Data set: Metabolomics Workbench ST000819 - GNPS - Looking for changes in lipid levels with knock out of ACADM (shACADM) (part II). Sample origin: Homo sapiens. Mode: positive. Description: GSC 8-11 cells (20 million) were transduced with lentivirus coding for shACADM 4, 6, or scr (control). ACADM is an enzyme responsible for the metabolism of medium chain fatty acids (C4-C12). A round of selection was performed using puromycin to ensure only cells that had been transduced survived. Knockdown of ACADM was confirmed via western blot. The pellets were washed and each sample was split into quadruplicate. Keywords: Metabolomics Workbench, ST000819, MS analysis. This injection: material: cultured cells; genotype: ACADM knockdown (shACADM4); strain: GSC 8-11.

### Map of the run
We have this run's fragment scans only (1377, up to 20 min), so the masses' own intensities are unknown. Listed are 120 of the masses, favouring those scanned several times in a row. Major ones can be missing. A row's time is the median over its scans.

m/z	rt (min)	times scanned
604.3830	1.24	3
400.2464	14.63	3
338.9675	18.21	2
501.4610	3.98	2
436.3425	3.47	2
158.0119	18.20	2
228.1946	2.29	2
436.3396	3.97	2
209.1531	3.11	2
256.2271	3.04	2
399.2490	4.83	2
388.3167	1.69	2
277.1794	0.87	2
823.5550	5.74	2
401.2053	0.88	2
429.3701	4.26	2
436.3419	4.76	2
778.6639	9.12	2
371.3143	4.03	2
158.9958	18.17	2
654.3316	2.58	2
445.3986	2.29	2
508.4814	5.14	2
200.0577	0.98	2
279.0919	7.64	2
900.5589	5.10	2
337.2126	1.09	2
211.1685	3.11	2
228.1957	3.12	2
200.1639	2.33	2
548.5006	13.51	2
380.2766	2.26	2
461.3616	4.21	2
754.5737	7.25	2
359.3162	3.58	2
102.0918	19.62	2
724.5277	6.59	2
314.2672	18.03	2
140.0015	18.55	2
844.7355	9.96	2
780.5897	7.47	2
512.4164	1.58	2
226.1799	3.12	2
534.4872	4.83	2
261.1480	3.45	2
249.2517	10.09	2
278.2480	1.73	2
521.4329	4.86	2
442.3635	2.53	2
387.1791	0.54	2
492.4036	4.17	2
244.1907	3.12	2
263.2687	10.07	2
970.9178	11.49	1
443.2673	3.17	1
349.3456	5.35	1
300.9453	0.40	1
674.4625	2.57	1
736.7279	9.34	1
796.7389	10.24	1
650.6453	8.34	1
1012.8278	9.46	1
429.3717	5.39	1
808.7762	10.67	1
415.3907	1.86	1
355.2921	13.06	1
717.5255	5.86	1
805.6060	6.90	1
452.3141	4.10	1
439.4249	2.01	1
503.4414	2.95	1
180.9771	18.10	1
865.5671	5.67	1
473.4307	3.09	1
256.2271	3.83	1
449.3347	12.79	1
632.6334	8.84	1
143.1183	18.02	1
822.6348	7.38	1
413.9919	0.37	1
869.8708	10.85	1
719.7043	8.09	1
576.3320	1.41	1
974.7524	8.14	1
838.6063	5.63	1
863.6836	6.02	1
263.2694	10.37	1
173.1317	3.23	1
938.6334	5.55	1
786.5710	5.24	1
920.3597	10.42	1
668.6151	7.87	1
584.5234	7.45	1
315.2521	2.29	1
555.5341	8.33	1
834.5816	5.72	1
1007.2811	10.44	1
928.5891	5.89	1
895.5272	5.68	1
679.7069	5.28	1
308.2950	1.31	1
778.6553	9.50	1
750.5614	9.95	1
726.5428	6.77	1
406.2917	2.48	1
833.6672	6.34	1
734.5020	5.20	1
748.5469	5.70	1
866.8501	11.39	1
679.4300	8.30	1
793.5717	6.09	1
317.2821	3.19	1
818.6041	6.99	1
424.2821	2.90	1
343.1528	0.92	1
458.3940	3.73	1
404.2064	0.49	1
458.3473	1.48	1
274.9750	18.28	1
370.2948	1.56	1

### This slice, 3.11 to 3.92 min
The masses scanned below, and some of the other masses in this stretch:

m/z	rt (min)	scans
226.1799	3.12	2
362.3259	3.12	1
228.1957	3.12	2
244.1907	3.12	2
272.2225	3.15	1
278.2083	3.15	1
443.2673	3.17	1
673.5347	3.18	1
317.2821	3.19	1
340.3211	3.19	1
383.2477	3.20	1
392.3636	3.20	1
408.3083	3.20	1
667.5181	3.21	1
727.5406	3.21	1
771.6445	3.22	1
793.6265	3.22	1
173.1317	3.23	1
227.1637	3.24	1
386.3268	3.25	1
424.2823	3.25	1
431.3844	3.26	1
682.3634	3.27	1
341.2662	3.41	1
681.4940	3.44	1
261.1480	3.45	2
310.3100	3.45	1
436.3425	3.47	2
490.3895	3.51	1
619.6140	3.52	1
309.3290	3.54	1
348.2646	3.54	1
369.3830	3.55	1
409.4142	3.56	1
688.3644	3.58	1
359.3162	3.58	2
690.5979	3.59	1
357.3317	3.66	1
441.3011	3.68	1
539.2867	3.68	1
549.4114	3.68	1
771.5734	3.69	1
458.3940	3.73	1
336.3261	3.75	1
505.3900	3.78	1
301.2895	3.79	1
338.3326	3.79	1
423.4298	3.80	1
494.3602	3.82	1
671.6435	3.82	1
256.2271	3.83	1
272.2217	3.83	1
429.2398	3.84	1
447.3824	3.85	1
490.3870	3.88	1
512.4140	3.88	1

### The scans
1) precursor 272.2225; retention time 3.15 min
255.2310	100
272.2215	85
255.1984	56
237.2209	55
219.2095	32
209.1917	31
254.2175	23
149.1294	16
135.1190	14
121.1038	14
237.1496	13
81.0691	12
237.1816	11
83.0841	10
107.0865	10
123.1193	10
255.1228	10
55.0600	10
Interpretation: Fragments with one fitting formula: 81.0691 C6H9+. Formula: undetermined. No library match.

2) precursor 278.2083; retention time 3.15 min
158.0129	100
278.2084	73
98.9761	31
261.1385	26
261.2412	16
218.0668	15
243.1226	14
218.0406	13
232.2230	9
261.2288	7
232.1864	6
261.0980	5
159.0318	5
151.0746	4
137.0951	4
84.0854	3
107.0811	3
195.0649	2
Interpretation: Best ion formula, uncertain: C15H29NNaO2+. This ion alone may not settle the call. Some main peaks are unassigned, so the spectrum may be mixed.

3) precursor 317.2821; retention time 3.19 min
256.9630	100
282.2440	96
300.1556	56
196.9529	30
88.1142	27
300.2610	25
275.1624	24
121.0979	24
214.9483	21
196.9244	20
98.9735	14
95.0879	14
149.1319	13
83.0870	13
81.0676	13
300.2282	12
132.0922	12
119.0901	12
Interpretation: Mass differences fit H2O + NH3 to 282.2440. Fragments with one fitting formula: 149.1319 C11H17+. Formula: undetermined. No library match.

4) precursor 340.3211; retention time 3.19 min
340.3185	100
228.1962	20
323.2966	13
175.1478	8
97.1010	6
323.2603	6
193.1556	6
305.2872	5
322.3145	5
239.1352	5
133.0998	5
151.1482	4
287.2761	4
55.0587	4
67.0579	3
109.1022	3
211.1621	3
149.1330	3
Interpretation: The ion is C21H42NO2+.

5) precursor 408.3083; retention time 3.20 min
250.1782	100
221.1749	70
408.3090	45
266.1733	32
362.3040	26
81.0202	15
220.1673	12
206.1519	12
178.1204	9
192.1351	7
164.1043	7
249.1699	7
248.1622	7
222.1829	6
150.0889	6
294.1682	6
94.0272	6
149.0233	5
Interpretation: Best ion formula, uncertain: C24H42NO4+. This scan alone may not settle the call.
Annotated peaks: 408.3090: C24H42NO4+ (precursor); 362.3040: C23H40NO2+; 294.1682: C16H24NO4+; 266.1733: C15H24NO3+; 221.1749: C11H25O4+; 149.0233: C8H5O3+

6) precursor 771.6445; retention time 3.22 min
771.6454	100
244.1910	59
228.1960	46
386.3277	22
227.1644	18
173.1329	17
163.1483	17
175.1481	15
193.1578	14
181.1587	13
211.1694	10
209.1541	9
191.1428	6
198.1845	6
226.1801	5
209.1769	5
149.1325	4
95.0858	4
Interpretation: Fragments with one fitting formula: 173.1329 C13H17+, 163.1483 C12H19+, 149.1325 C11H17+, 95.0858 C7H11+. Formula: undetermined. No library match.

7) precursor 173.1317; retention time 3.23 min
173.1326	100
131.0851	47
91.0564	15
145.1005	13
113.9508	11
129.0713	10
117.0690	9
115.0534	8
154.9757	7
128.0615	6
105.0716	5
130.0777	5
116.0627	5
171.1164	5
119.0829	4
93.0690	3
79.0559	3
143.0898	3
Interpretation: The ion is C13H17+.
Annotated peaks: 173.1326: C13H17+ (precursor); 145.1005: C11H13+; 131.0851: C10H11+; 117.0690: C9H9+; 116.0627: C9H8+•; 115.0534: C9H7+; 93.0690: C7H9+

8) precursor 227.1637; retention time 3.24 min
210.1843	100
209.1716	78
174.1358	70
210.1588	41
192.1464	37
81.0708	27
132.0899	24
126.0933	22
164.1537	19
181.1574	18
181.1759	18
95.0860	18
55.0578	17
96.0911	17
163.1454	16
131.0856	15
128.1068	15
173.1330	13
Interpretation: The ion is C13H23O3+. This ion alone may not settle the call. Some main peaks are unassigned, so the spectrum may be mixed.

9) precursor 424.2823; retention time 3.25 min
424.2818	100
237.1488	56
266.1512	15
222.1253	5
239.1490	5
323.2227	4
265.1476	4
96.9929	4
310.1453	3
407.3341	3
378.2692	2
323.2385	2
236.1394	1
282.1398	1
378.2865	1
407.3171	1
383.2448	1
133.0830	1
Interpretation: Tentative formulas, best first: C20H43NO6P+, score 0.41. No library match.

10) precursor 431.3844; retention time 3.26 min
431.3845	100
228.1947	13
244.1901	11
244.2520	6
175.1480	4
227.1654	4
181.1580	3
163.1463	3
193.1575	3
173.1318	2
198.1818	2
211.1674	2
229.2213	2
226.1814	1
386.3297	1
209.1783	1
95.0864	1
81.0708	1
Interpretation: Fragments with one fitting formula: 173.1318 C13H17+, 95.0864 C7H11+, 81.0708 C6H9+. Tentative formulas, best first: C24H51N2O4+, score 0.46. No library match.

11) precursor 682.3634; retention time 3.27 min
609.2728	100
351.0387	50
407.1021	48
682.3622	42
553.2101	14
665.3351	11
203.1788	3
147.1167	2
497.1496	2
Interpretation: Mass differences fit NH3 to 665.3351. Tentative formulas, best first: C44H48N3O4+, score 0.11. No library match.

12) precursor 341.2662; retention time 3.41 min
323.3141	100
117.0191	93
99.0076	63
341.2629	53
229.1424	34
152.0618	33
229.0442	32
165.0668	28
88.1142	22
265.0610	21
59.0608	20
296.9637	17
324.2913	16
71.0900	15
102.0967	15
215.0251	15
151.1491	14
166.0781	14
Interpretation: Fragments with one fitting formula: 117.0191 C4H5O4+, 99.0076 C4H3O3+, 59.0608 C2H7N2+. Formula: undetermined. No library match.

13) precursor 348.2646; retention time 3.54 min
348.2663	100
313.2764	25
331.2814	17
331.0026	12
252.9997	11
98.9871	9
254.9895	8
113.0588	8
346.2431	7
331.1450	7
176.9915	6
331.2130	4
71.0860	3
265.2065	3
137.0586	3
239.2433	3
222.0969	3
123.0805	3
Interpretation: Fragments with one fitting formula: 71.0860 C5H11+. Formula: undetermined. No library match.

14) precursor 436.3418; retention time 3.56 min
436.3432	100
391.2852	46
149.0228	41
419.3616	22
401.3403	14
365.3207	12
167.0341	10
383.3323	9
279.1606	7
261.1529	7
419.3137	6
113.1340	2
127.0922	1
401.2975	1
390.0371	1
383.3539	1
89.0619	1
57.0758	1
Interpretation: The ion is C26H46NO4+. Likely class: Benzene and substituted derivatives.
Annotated peaks: 436.3432: C26H46NO4+ (precursor); 419.3137: C26H43O4+; 391.2852: C24H39O4+; 279.1606: C16H23O4+; 167.0341: C8H7O4+; 149.0228: C8H5O3+
Candidates for C26H42O4 [M+NH4]+, with the chance of each: 2-octadecoxycarbonylbenzoic acid, CCCCCCCCCCCCCCCCCCOC(=O)c1ccccc1C(=O)O, p=0.16; Dinonyl phthalate, CCCCCCCCCOC(=O)c1ccccc1C(=O)OCCCCCCCCC, p=0.11; Octyl decyl phthalate, CCCCCCCCCCOC(=O)c1ccccc1C(=O)OCCCCCCCC, p=0.08; 1-O-heptyl 2-O-undecyl benzene-1,2-dicarboxylate, CCCCCCCCCCCOC(=O)c1ccccc1C(=O)OCCCCCCC, p=0.04; not listed, p=0.61

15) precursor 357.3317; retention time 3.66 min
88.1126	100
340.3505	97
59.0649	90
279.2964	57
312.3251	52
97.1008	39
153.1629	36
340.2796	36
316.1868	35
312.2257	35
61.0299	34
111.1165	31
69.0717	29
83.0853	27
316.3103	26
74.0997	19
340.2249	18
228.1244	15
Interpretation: Fragments with one fitting formula: 153.1629 C11H21+, 111.1165 C8H15+, 97.1008 C7H13+, 88.1126 C5H14N+, 83.0853 C6H11+. Formula: undetermined. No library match.

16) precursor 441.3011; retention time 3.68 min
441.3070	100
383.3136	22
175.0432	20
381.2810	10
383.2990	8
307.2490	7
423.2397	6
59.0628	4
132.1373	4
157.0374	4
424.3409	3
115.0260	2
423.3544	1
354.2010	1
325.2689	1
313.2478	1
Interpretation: Mass differences fit C2H4O2 to 381.2810. Fragments with one fitting formula: 132.1373 C7H18NO+. Formula: undetermined. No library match.

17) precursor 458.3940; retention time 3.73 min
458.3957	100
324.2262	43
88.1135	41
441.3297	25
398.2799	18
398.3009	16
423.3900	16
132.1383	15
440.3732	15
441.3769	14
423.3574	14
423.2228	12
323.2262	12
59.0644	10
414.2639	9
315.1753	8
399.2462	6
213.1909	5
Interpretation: Mass differences fit H2O + NH3 to 423.3574. Fragments with one fitting formula: 132.1383 C7H18NO+. Formula: undetermined. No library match.

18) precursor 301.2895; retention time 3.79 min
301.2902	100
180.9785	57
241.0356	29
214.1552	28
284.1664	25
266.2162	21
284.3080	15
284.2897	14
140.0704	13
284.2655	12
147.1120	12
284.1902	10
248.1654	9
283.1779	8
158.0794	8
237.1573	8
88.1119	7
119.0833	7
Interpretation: Fragments with one fitting formula: 88.1119 C5H14N+. Formula: undetermined. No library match.

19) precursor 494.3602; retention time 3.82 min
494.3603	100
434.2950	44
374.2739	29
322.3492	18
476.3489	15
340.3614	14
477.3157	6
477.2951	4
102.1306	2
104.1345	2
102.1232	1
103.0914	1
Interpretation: The ion is C25H53NO6P+. This scan alone may not settle the call.

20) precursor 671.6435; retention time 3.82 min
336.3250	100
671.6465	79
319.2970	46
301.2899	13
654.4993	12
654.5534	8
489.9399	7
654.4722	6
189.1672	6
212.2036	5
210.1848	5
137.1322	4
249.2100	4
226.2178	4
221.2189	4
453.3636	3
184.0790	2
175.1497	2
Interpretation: Best ion formula, uncertain: C44H83N2O2+. This ion alone may not settle the call.
Annotated peaks: 671.6465: C44H83N2O2+ (precursor); 336.3250: C22H42NO+; 301.2899: C22H37+; 210.1848: C13H24NO+; 137.1322: C10H17+

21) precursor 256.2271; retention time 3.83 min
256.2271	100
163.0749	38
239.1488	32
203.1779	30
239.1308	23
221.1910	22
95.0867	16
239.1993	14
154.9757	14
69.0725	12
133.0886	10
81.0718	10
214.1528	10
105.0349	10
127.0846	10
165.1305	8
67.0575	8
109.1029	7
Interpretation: Best ion formula, uncertain: C15H30NO2+.

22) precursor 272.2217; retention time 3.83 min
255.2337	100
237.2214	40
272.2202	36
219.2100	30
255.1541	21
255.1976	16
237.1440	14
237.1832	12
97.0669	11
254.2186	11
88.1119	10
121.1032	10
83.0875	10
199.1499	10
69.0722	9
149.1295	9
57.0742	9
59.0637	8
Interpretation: Best ion formula, uncertain: C15H30NO3+. This ion alone may not settle the call. Some main peaks are unassigned, so the spectrum may be mixed.

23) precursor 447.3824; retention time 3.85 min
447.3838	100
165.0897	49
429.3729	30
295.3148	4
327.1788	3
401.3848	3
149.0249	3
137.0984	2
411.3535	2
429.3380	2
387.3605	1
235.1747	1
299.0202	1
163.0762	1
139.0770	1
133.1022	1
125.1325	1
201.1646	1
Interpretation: Best ion formula, uncertain: C29H51O3+. This scan alone may not settle the call.

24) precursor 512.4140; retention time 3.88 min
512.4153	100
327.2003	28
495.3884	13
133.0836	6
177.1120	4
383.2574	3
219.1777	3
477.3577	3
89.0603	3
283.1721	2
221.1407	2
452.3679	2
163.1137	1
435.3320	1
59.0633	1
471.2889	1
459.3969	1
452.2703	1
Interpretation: Mass differences fit NH3 to 495.3884. Fragments with one fitting formula: 89.0603 C4H9O2+. Formula: undetermined. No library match.

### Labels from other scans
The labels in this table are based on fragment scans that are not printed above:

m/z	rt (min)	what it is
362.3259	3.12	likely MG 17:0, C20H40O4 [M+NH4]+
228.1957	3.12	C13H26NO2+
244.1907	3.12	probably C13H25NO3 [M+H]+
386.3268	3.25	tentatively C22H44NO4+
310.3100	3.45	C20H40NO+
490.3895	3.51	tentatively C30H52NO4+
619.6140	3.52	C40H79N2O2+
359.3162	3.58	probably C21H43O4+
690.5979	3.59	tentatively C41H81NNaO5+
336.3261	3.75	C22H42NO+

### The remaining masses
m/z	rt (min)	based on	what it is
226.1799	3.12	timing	probably [M+H-H2O]+ of the molecule that gives 244.1907 (C13H25NO3)
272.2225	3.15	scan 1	unknown
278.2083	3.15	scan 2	tentatively C15H29NNaO2+ (the spectrum may be mixed)
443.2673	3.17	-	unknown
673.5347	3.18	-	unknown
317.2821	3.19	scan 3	unknown
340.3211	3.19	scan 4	probably C21H42NO2+
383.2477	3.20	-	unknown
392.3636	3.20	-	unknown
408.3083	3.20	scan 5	tentatively C24H42NO4+
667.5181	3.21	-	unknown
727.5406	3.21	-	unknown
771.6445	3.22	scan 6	unknown
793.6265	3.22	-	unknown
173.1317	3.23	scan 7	C13H17+
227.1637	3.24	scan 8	probably C13H23O3+ (the spectrum may be mixed)
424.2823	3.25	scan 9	unknown
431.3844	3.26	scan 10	unknown
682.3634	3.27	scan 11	unknown
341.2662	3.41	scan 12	unknown
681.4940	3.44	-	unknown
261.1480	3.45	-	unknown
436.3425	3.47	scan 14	C26H46NO4+
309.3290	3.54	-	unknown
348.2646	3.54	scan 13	unknown
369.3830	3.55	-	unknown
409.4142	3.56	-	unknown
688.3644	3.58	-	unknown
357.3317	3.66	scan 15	unknown
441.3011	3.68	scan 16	unknown
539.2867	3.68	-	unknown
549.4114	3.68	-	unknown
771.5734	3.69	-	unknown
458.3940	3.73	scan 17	unknown
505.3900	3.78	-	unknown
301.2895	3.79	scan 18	unknown
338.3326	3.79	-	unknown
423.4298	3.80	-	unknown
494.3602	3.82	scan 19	probably C25H53NO6P+
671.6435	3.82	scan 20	tentatively C44H83N2O2+
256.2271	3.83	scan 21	tentatively C15H30NO2+
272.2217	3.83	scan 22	tentatively C15H30NO3+ (the spectrum may be mixed)
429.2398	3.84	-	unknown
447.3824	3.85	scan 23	tentatively C29H51O3+
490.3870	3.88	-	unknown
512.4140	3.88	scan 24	unknown

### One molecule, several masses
- At 3.12 min, 2 masses probably come from one molecule, C13H25NO3: 244.1907 [M+H]+ and 226.1799 [M+H-H2O]+.